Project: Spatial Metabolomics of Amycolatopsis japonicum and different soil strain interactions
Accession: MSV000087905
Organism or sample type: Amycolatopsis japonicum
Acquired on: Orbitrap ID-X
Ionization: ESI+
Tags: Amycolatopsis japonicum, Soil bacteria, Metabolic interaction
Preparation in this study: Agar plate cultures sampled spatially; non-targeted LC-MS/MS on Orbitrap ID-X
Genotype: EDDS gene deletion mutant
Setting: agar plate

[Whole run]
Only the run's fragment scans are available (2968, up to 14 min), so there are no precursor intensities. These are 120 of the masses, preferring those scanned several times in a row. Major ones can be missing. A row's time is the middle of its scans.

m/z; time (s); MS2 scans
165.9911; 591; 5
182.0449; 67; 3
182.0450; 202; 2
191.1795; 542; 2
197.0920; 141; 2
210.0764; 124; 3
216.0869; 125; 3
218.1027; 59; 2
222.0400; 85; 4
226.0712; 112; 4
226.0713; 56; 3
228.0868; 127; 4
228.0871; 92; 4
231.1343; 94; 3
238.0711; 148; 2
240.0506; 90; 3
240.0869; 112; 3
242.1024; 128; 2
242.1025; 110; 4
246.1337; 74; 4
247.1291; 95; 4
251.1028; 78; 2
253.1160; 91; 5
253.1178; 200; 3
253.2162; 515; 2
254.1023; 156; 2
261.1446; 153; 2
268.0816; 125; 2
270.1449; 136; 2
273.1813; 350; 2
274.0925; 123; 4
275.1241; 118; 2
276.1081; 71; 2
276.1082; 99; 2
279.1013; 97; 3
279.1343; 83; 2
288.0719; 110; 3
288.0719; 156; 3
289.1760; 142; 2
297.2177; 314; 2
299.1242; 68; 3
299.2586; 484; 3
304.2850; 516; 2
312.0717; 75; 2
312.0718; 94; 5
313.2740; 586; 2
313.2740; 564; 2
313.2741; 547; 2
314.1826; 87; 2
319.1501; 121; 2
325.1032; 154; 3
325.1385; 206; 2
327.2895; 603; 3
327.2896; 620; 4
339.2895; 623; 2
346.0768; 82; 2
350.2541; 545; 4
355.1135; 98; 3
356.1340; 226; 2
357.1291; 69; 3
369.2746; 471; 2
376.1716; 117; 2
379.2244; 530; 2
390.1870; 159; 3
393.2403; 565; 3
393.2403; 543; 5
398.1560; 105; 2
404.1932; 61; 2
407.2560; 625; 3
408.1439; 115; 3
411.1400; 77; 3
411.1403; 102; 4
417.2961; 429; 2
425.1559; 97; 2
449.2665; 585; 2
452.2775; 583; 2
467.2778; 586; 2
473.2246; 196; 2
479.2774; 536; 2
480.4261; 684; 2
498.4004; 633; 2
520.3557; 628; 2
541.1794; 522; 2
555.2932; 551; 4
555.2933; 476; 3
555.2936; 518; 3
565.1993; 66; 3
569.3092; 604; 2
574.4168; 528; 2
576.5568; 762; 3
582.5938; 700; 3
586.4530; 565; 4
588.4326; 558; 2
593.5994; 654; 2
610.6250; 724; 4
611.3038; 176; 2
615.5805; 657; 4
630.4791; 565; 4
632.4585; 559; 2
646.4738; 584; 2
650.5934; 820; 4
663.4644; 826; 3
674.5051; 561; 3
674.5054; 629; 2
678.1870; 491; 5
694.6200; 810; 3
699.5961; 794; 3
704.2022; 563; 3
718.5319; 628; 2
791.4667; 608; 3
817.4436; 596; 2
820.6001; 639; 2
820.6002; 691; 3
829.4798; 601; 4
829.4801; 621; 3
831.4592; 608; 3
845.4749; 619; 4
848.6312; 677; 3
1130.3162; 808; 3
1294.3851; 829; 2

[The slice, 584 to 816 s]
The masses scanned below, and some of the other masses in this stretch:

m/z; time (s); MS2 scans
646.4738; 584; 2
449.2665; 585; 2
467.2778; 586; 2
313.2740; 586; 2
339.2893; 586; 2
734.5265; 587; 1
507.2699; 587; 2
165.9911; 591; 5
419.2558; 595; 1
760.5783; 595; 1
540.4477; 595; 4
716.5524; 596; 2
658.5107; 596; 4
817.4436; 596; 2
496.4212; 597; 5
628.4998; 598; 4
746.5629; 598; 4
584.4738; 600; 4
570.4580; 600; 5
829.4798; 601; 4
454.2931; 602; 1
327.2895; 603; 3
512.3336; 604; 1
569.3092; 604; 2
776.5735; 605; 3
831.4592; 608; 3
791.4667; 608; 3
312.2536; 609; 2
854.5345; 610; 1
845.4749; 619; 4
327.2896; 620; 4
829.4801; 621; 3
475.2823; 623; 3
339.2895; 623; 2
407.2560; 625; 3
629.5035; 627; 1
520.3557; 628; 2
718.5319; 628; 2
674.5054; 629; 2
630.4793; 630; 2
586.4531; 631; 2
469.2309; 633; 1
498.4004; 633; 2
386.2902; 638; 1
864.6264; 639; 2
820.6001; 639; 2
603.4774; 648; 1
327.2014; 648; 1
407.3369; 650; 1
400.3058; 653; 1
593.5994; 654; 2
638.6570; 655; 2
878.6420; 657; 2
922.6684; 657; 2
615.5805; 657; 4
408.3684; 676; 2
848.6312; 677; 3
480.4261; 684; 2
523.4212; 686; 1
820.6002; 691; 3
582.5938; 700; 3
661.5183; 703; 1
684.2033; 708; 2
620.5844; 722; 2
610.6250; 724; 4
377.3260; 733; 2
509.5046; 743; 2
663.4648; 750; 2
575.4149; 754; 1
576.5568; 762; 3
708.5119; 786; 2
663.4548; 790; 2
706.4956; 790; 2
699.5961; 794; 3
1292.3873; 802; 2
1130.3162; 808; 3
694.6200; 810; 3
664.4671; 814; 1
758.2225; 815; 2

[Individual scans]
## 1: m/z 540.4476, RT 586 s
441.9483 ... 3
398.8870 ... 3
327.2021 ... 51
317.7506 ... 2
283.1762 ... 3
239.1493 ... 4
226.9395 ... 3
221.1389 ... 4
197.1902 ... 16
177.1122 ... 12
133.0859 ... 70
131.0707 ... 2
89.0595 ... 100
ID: Tentatively CCCCCCCCCCCCCCOCCOCCOCCOCCOCCOCCOCCO or a related isomer (C28H58O8, [M+NH4]+). Class: Organooxygen compounds.
Assigned peaks: m/z 327.2021 C14H31O8+; m/z 239.1493 C10H23O6+; m/z 197.1902 C13H25O+

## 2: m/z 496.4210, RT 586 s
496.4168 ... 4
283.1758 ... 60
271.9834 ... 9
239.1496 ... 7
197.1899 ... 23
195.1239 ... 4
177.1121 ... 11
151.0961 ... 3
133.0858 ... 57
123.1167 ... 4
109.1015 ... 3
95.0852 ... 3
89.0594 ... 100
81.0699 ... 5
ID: C26H58NO7+; most likely C26H54O7 as [M+NH4]+. No structure assigned. Class: Organooxygen compounds.
Assigned peaks: m/z 496.4168 C26H58NO7+ (precursor); m/z 283.1758 C12H27O7+; m/z 239.1496 C10H23O6+; m/z 197.1899 C13H25O+; m/z 81.0699 C6H9+

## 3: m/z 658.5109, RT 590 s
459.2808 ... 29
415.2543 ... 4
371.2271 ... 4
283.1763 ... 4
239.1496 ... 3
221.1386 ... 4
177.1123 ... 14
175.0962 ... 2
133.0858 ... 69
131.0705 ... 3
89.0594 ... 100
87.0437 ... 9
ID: C33H72NO11+; most likely C33H68O11 as [M+NH4]+. No structure assigned. Class: Organooxygen compounds.
Assigned peaks: m/z 459.2808 C20H43O11+ (C13H29N lost); m/z 177.1123 C8H17O4+; m/z 133.0858 C6H13O3+; m/z 89.0594 C4H9O2+; m/z 87.0437 C4H7O2+
Candidates for C33H68O11 [M+NH4]+, with the chance of each: C13-Alcohol-10-ethoxylate, CCCCCCCCCCCCCOCCOCCOCCOCCOCCOCCOCCOCCOCCOCCO, p=0.23; CCCCCCCCCCCC(C)OCCOCCOCCOCCOCCOCCOCCOCCOCCOCCO, p=0.20; CC(C)CCCCCCCCCCOCCOCCOCCOCCOCCOCCOCCOCCOCCOCCO, p=0.05; something else, p=0.52

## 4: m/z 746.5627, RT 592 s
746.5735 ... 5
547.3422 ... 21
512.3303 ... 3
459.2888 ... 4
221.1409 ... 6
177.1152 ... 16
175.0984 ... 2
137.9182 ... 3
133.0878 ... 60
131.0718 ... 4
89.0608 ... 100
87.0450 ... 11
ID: Best ion formula, uncertain: C37H80NO13+. This scan alone may not settle the call.

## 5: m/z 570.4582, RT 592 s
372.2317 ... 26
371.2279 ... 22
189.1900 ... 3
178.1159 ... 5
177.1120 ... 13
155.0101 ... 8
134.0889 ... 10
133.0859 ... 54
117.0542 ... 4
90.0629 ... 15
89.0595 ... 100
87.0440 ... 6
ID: C29H64NO9+; most likely C29H60O9 as [M+NH4]+. No structure assigned. Class: Organooxygen compounds.
Assigned peaks: m/z 371.2279 C16H35O9+ (C13H29N lost); m/z 177.1120 C8H17O4+; m/z 133.0859 C6H13O3+; m/z 89.0595 C4H9O2+; m/z 87.0440 C4H7O2+
Candidates for C29H60O9 [M+NH4]+, with the chance of each: CCCCCCCCCCCC(C)OCCOCCOCCOCCOCCOCCOCCOCCO, p=0.26; CCCCCCCCCCCCCOCCOCCOCCOCCOCCOCCOCCOCCO, p=0.14; CCCCCCCCCCC(CC)OCCOCCOCCOCCOCCOCCOCCOCCO (in silico), p=0.04; CCCCCCC(CCCCCC)OCCOCCOCCOCCOCCOCCOCCOCCO (in silico), p=0.03; something else, p=0.53

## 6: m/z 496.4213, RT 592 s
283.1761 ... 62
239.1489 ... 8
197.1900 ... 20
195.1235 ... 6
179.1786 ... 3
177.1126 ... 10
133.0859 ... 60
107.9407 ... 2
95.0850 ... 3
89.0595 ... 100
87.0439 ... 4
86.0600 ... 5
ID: C26H58NO7+; most likely C26H54O7 as [M+NH4]+. No structure assigned. Class: Organooxygen compounds.
Assigned peaks: m/z 239.1489 C10H23O6+; m/z 197.1900 C13H25O+; m/z 87.0439 C4H7O2+

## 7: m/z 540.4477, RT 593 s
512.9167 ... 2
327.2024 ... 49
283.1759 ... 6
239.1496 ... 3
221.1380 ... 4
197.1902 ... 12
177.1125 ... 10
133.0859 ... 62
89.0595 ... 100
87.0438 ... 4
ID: Tentatively CCCCCCCCCCCCCCOCCOCCOCCOCCOCCOCCOCCO or a related isomer (C28H58O8, [M+NH4]+). Class: Organooxygen compounds.
Assigned peaks: m/z 283.1759 C12H27O7+; m/z 197.1902 C13H25O+

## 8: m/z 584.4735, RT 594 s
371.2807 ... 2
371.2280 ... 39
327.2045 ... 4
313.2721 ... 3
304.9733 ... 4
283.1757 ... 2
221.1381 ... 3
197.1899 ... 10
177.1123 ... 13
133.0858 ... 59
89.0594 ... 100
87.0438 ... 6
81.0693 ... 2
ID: Tentatively CCCCCCCCCCCCCCOCCOCCOCCOCCOCCOCCOCCOCCO or a related isomer (C30H62O9, [M+NH4]+). Class: Organooxygen compounds.
Assigned peaks: m/z 371.2280 C16H35O9+; m/z 197.1899 C13H25O+; m/z 177.1123 C8H17O4+; m/z 133.0858 C6H13O3+; m/z 89.0594 C4H9O2+; m/z 87.0438 C4H7O2+

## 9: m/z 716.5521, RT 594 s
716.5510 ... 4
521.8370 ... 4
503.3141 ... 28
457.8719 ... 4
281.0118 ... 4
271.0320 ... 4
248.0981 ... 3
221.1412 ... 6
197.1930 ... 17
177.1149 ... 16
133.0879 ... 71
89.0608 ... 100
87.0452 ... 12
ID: Best ion formula, uncertain: C36H78NO12+. The call may need more than this one scan.

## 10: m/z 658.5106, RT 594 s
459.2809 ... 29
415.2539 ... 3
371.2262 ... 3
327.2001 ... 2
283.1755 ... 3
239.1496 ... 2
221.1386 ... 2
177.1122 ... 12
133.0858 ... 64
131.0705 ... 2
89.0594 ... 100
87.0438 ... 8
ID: C33H72NO11+; most likely C33H68O11 as [M+NH4]+. No structure assigned. Class: Organooxygen compounds.
Assigned peaks: m/z 459.2809 C20H43O11+ (C13H29N lost); m/z 177.1122 C8H17O4+; m/z 133.0858 C6H13O3+; m/z 89.0594 C4H9O2+; m/z 87.0438 C4H7O2+
Candidates for C33H68O11 [M+NH4]+, with the chance of each: C13-Alcohol-10-ethoxylate, CCCCCCCCCCCCCOCCOCCOCCOCCOCCOCCOCCOCCOCCOCCO, p=0.23; CCCCCCCCCCCC(C)OCCOCCOCCOCCOCCOCCOCCOCCOCCOCCO, p=0.20; CC(C)CCCCCCCCCCOCCOCCOCCOCCOCCOCCOCCOCCOCCOCCO, p=0.05; something else, p=0.52

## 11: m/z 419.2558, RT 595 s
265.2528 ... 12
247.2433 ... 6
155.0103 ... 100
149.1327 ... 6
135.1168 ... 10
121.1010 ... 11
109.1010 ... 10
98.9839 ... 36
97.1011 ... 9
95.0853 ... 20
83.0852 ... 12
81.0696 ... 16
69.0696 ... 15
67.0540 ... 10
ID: Tentatively CPA(18:1(9Z)/0:0), CCCCCCCCC=CCCCCCCCC(=O)OCC1COP(=O)(O)O1 or a related isomer (C21H39O6P, [M+H]+).
Assigned peaks: m/z 265.2528 C18H33O+ (C3H7O5P lost); m/z 155.0103 C3H8O5P+; m/z 149.1327 C11H17+; m/z 135.1168 C10H15+; m/z 121.1010 C9H13+; m/z 109.1010 C8H13+; m/z 98.9839 H4O4P+; m/z 97.1011 C7H13+; m/z 95.0853 C7H11+; m/z 83.0852 C6H11+; m/z 81.0696 C6H9+; m/z 69.0696 C5H9+; m/z 67.0540 C5H7+

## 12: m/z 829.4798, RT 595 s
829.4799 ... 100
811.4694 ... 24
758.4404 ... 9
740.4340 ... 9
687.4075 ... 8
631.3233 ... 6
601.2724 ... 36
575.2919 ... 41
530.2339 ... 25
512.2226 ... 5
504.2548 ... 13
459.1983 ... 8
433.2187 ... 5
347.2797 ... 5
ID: Mass differences fit H2O to 811.4694.

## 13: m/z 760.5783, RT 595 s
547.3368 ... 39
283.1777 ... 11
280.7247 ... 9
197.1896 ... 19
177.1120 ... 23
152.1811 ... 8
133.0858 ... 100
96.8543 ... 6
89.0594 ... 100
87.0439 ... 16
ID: C38H82NO13+; most likely C38H78O13 as [M+NH4]+. No structure assigned. Class: Organooxygen compounds.
Assigned peaks: m/z 283.1777 C15H25NO4+•; m/z 197.1896 C13H25O+; m/z 177.1120 C8H17O4+; m/z 133.0858 C6H13O3+; m/z 89.0594 C4H9O2+; m/z 87.0439 C4H7O2+
Candidates for C38H78O13 [M+NH4]+, with the chance of each: CCCCCCCCCCCCCCOCCOCCOCCOCCOCCOCCOCCOCCOCCOCCOCCOCCO, p=0.36; CCCCCCCCCCCCC(C)OCCOCCOCCOCCOCCOCCOCCOCCOCCOCCOCCOCCO (in silico), p=0.03; something else, p=0.61

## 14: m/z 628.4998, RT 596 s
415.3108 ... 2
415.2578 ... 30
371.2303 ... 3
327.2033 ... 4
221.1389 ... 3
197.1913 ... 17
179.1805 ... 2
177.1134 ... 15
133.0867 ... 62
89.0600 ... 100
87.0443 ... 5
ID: C32H70NO10+; most likely C32H66O10 as [M+NH4]+. No structure assigned. Class: Organooxygen compounds. This scan alone may not settle the call.
Assigned peaks: m/z 133.0867 C6H13O3+; m/z 89.0600 C4H9O2+; m/z 87.0443 C4H7O2+
Candidates for C32H66O10 [M+NH4]+, with the chance of each: CCCCCCCCCCCCCCOCCOCCOCCOCCOCCOCCOCCOCCOCCO, p=0.45; something else, p=0.55

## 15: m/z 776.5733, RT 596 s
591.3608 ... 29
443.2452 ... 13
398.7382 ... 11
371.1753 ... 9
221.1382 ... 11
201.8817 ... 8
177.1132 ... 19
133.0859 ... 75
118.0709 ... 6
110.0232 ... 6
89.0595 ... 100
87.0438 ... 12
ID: Best ion formula, uncertain: C38H82NO14+. Class: Organooxygen compounds.
Assigned peaks: m/z 221.1382 C10H21O5+; m/z 133.0859 C6H13O3+; m/z 89.0595 C4H9O2+; m/z 87.0438 C4H7O2+
Candidates for C38H78O14 [M+NH4]+, with the chance of each: CCCCCCCCCCCCOCCOCCOCCOCCOCCOCCOCCOCCOCCOCCOCCOCCOCCO, p=0.42; something else, p=0.58

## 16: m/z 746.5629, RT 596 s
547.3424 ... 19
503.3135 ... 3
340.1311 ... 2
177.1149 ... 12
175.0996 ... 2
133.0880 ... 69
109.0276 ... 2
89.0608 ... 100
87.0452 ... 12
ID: Best ion formula, uncertain: C37H80NO13+. This scan alone may not settle the call.

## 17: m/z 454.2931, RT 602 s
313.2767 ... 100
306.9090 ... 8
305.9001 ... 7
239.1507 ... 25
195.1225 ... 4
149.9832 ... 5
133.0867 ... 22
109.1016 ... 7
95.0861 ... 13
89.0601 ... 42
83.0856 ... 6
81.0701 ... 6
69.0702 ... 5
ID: Tentatively the lipid LPE 16:0 (C21H44NO7P, [M+H]+).
Assigned peaks: m/z 239.1507 C13H21NO3+•; m/z 133.0867 C6H13O3+; m/z 109.1016 C8H13+; m/z 95.0861 C7H11+; m/z 89.0601 C4H9O2+; m/z 83.0856 C6H11+; m/z 81.0701 C6H9+; m/z 69.0702 C5H9+

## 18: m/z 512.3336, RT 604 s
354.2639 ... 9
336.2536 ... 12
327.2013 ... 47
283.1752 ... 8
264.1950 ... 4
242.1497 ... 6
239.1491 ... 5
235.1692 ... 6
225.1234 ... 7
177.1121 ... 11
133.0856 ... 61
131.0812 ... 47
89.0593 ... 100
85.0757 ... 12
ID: Best ion formula, uncertain: C26H46N3O7+.
Assigned peaks: m/z 354.2639 C20H36NO4+ (C6H10N2O3 lost); m/z 336.2536 C20H34NO3+ (C6H12N2O4 lost); m/z 283.1752 C12H27O7+; m/z 264.1950 C16H26NO2+; m/z 242.1497 C11H20N3O3+; m/z 239.1491 C10H23O6+; m/z 235.1692 C15H23O2+; m/z 225.1234 C11H17N2O3+; m/z 131.0812 C5H11N2O2+; m/z 85.0757 C4H9N2+

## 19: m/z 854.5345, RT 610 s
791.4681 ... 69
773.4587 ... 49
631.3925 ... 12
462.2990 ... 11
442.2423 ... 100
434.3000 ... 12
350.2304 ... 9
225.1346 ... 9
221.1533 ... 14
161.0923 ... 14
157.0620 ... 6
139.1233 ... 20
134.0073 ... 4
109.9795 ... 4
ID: Small ions: 161.0923 C6H13N2O3+, 139.1233 C8H15N2+.

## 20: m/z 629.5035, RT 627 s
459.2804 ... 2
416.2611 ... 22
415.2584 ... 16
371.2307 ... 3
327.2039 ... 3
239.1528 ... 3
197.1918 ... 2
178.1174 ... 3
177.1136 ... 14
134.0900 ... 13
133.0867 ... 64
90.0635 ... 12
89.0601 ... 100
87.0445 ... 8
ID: Tentatively CCCCCCCCCCCCCCOCCOCCOCCOCCOCCOCCOCCOCCOCCO or a related isomer (C32H66O10, [M+NH4]+). The selected precursor is its M+1 isotope peak.

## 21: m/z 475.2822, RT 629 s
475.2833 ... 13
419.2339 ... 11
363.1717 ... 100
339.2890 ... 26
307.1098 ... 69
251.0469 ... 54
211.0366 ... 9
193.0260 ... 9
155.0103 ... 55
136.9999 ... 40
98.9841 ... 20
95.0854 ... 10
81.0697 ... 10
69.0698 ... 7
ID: Small ions: 95.0854 C7H11+, 81.0697 C6H9+, 69.0698 C5H9+. Ranked ion formulas (unconfirmed): C24H44O7P+ 0.43.

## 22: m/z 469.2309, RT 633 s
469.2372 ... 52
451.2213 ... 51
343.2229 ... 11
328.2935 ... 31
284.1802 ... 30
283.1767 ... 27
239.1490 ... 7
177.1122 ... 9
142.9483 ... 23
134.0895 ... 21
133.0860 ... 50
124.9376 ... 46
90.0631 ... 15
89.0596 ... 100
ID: Small ions: 133.0860 C6H13O3+, 89.0596 C4H9O2+. Often a marker: 133.0860 (polyethylene glycol unit), 89.0596 (polyethylene glycol unit); isomers are possible.

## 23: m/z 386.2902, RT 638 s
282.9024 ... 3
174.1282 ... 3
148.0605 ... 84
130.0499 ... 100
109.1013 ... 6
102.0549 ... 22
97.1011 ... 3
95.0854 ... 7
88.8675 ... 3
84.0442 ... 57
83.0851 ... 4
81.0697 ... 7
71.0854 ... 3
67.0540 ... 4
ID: Level 2: C21H39NO5 | [M+H]+ | C(CCC(=O)O)(NC(=O)CCCCCCCCCCCCCCC)C(=O)O Branching and double-bond position are not determined by this spectrum.
Assigned peaks: m/z 148.0605 C5H10NO4+; m/z 130.0499 C5H8NO3+; m/z 109.1013 C8H13+; m/z 102.0549 C4H8NO2+; m/z 97.1011 C7H13+; m/z 95.0854 C7H11+; m/z 84.0442 C4H6NO+; m/z 83.0851 C6H11+; m/z 81.0697 C6H9+

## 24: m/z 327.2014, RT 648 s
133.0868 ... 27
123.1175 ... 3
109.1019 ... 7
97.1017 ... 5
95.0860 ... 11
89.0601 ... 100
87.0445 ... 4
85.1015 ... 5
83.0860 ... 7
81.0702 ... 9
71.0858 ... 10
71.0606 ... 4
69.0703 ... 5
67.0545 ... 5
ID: Likely heptaethylene glycol, OCCOCCOCCOCCOCCOCCOCCO (C14H30O8, [M+H]+).
Assigned peaks: m/z 133.0868 C6H13O3+ (*CCOCCOCCO); m/z 109.1019 C8H13+; m/z 97.1017 C7H13+; m/z 95.0860 C7H11+; m/z 89.0601 C4H9O2+ (*CCOCCO); m/z 87.0445 C4H7O2+; m/z 85.1015 C6H13+; m/z 83.0860 C6H11+; m/z 81.0702 C6H9+; m/z 71.0858 C5H11+; m/z 69.0703 C5H9+; m/z 67.0545 C5H7+
Candidates for C14H30O8 [M+H]+, with the chance of each: heptaethylene glycol, OCCOCCOCCOCCOCCOCCOCCO, p=0.83; something else, p=0.17

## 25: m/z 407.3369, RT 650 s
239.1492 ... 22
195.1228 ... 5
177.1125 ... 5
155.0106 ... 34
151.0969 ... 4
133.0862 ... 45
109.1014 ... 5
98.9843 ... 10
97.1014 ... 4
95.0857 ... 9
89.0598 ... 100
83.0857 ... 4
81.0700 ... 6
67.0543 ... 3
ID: [M+H]+ of C22H46O6; probably Laureth-5, CCCCCCCCCCCCOCCOCCOCCOCCOCCO or a near isomer. Class: Organooxygen compounds.
Assigned peaks: m/z 239.1492 C10H23O6+ (C12H24 lost); m/z 195.1228 C8H19O5+; m/z 109.1014 C8H13+; m/z 95.0857 C7H11+; m/z 83.0857 C6H11+; m/z 81.0700 C6H9+

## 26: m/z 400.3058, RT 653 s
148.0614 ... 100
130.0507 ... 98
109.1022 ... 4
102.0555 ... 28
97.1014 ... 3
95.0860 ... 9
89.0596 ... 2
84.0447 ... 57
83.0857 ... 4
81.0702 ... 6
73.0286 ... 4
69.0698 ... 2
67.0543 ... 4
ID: Tentatively 2-(heptadecanoylamino)pentanedioic acid, CCCCCCCCCCCCCCCCC(=O)NC(CCC(=O)O)C(=O)O or a related isomer (C22H41NO5, [M+H]+). The candidate was generated in silico. Class: Carboxylic acids and derivatives.
Assigned peaks: m/z 130.0507 C5H8NO3+; m/z 102.0555 C4H8NO2+; m/z 95.0860 C7H11+; m/z 84.0447 C4H6NO+; m/z 81.0702 C6H9+; m/z 73.0286 C3H5O2+

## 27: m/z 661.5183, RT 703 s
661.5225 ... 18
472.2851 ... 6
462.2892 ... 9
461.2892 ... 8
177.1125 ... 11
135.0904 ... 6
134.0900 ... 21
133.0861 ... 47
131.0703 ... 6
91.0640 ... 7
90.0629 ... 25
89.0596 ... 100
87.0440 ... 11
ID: Small ions: 133.0861 C6H13O3+, 131.0703 C6H11O3+, 89.0596 C4H9O2+, 87.0440 C4H7O2+. Often a marker: 133.0861 (polyethylene glycol unit), 89.0596 (polyethylene glycol unit); isomers are possible.

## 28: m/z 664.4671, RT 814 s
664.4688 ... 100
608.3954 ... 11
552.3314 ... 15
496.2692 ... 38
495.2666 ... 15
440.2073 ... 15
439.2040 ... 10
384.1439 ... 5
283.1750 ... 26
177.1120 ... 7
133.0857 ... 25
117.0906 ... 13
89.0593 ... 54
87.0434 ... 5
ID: Small ions: 133.0857 C6H13O3+, 117.0906 C6H13O2+, 89.0593 C4H9O2+, 87.0434 C4H7O2+. Often a marker: 133.0857 (polyethylene glycol unit), 89.0593 (polyethylene glycol unit); isomers are possible.

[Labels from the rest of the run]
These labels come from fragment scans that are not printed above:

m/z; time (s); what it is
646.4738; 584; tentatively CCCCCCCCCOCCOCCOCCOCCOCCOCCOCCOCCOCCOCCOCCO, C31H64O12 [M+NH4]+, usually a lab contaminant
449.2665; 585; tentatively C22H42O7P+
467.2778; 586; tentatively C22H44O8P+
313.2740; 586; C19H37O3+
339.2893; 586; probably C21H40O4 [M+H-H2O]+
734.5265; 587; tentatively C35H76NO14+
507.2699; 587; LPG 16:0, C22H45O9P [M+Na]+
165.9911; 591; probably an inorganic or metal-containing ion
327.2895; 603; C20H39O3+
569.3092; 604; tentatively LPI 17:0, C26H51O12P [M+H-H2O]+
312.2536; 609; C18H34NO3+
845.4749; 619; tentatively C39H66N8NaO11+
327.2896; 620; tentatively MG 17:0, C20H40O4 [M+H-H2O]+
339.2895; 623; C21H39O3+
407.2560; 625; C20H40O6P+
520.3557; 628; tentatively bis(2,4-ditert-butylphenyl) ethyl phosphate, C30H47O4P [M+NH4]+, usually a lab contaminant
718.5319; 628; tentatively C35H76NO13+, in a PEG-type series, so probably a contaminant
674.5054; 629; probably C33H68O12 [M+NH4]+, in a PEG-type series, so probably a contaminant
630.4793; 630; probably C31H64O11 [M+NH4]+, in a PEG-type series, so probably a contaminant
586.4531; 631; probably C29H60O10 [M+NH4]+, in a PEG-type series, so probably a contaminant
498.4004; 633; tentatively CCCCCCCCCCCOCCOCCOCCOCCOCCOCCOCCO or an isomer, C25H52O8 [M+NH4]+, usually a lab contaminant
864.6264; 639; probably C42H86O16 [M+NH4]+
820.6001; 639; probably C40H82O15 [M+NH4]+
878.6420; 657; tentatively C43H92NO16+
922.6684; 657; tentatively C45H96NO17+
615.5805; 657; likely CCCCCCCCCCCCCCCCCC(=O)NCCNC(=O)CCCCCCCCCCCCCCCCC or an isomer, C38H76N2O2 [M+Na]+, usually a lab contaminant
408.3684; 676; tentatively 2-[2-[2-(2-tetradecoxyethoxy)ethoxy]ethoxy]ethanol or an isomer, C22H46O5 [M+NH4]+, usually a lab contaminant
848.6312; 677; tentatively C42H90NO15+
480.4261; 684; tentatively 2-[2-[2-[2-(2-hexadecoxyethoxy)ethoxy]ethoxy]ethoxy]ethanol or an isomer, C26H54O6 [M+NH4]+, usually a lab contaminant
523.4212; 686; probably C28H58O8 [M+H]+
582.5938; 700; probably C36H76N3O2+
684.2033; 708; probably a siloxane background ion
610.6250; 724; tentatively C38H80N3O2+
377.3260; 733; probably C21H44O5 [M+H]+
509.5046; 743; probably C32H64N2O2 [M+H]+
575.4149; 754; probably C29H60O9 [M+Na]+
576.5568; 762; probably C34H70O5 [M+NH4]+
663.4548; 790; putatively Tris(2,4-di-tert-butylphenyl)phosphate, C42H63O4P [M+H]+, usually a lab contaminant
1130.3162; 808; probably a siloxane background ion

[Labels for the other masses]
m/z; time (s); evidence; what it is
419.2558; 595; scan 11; tentatively CPA(18:1(9Z)/0:0) or an isomer, C21H39O6P [M+H]+
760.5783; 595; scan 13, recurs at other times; probably C38H78O13 [M+NH4]+ (perhaps background, or a peak's tail)
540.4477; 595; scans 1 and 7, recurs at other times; tentatively CCCCCCCCCCCCCCOCCOCCOCCOCCOCCOCCOCCO or an isomer, C28H58O8 [M+NH4]+, usually a lab contaminant (perhaps background, or a peak's tail)
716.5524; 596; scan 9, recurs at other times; tentatively C36H78NO12+ (perhaps background, or a peak's tail)
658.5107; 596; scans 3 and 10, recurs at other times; probably C33H68O11 [M+NH4]+ (perhaps background, or a peak's tail)
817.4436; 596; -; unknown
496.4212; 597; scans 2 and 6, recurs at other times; probably C26H54O7 [M+NH4]+ (perhaps background, or a peak's tail)
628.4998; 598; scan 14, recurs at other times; probably C32H66O10 [M+NH4]+ (perhaps background, or a peak's tail)
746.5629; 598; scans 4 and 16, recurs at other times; tentatively C37H80NO13+ (perhaps background, or a peak's tail)
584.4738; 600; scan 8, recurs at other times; tentatively CCCCCCCCCCCCCCOCCOCCOCCOCCOCCOCCOCCOCCO or an isomer, C30H62O9 [M+NH4]+, usually a lab contaminant (perhaps background, or a peak's tail)
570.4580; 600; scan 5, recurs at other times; probably C29H60O9 [M+NH4]+ (perhaps background, or a peak's tail)
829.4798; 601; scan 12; unknown
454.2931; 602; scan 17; tentatively LPE 16:0, C21H44NO7P [M+H]+
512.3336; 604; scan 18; tentatively C26H46N3O7+
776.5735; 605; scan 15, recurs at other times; tentatively C38H82NO14+ (perhaps background, or a peak's tail)
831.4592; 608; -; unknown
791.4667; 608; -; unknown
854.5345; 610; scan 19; unknown
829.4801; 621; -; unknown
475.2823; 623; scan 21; unknown
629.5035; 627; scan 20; perhaps an isotope peak of C32H70NO10+
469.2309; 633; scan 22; unknown
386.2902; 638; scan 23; putatively CCCCCCCCCCCCCCCC(=O)NC(CCC(=O)O)C(=O)O or an isomer, C21H39NO5 [M+H]+
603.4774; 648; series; probably an ethoxylated polymer, in a series with steps of C2H4O
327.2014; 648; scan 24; likely heptaethylene glycol, C14H30O8 [M+H]+, usually a lab contaminant
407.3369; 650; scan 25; likely Laureth-5 or an isomer, C22H46O6 [M+H]+, usually a lab contaminant
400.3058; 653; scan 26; tentatively 2-(heptadecanoylamino)pentanedioic acid or an isomer, C22H41NO5 [M+H]+
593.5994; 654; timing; probably [M+H]+ of the molecule that gives 615.5805 (C38H76N2O2), usually a lab contaminant
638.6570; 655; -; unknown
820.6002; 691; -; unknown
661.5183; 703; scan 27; unknown
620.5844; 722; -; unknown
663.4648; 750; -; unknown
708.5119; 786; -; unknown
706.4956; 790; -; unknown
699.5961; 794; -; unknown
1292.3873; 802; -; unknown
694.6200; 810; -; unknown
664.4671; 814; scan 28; unknown
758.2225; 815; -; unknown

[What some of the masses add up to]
- At 657 s, 2 masses probably come from one molecule, likely CCCCCCCCCCCCCCCCCC(=O)NCCNC(=O)CCCCCCCCCCCCCCCCC or an isomer (C38H76N2O2), usually a lab contaminant: 615.5805 [M+Na]+ and 593.5994 [M+H]+.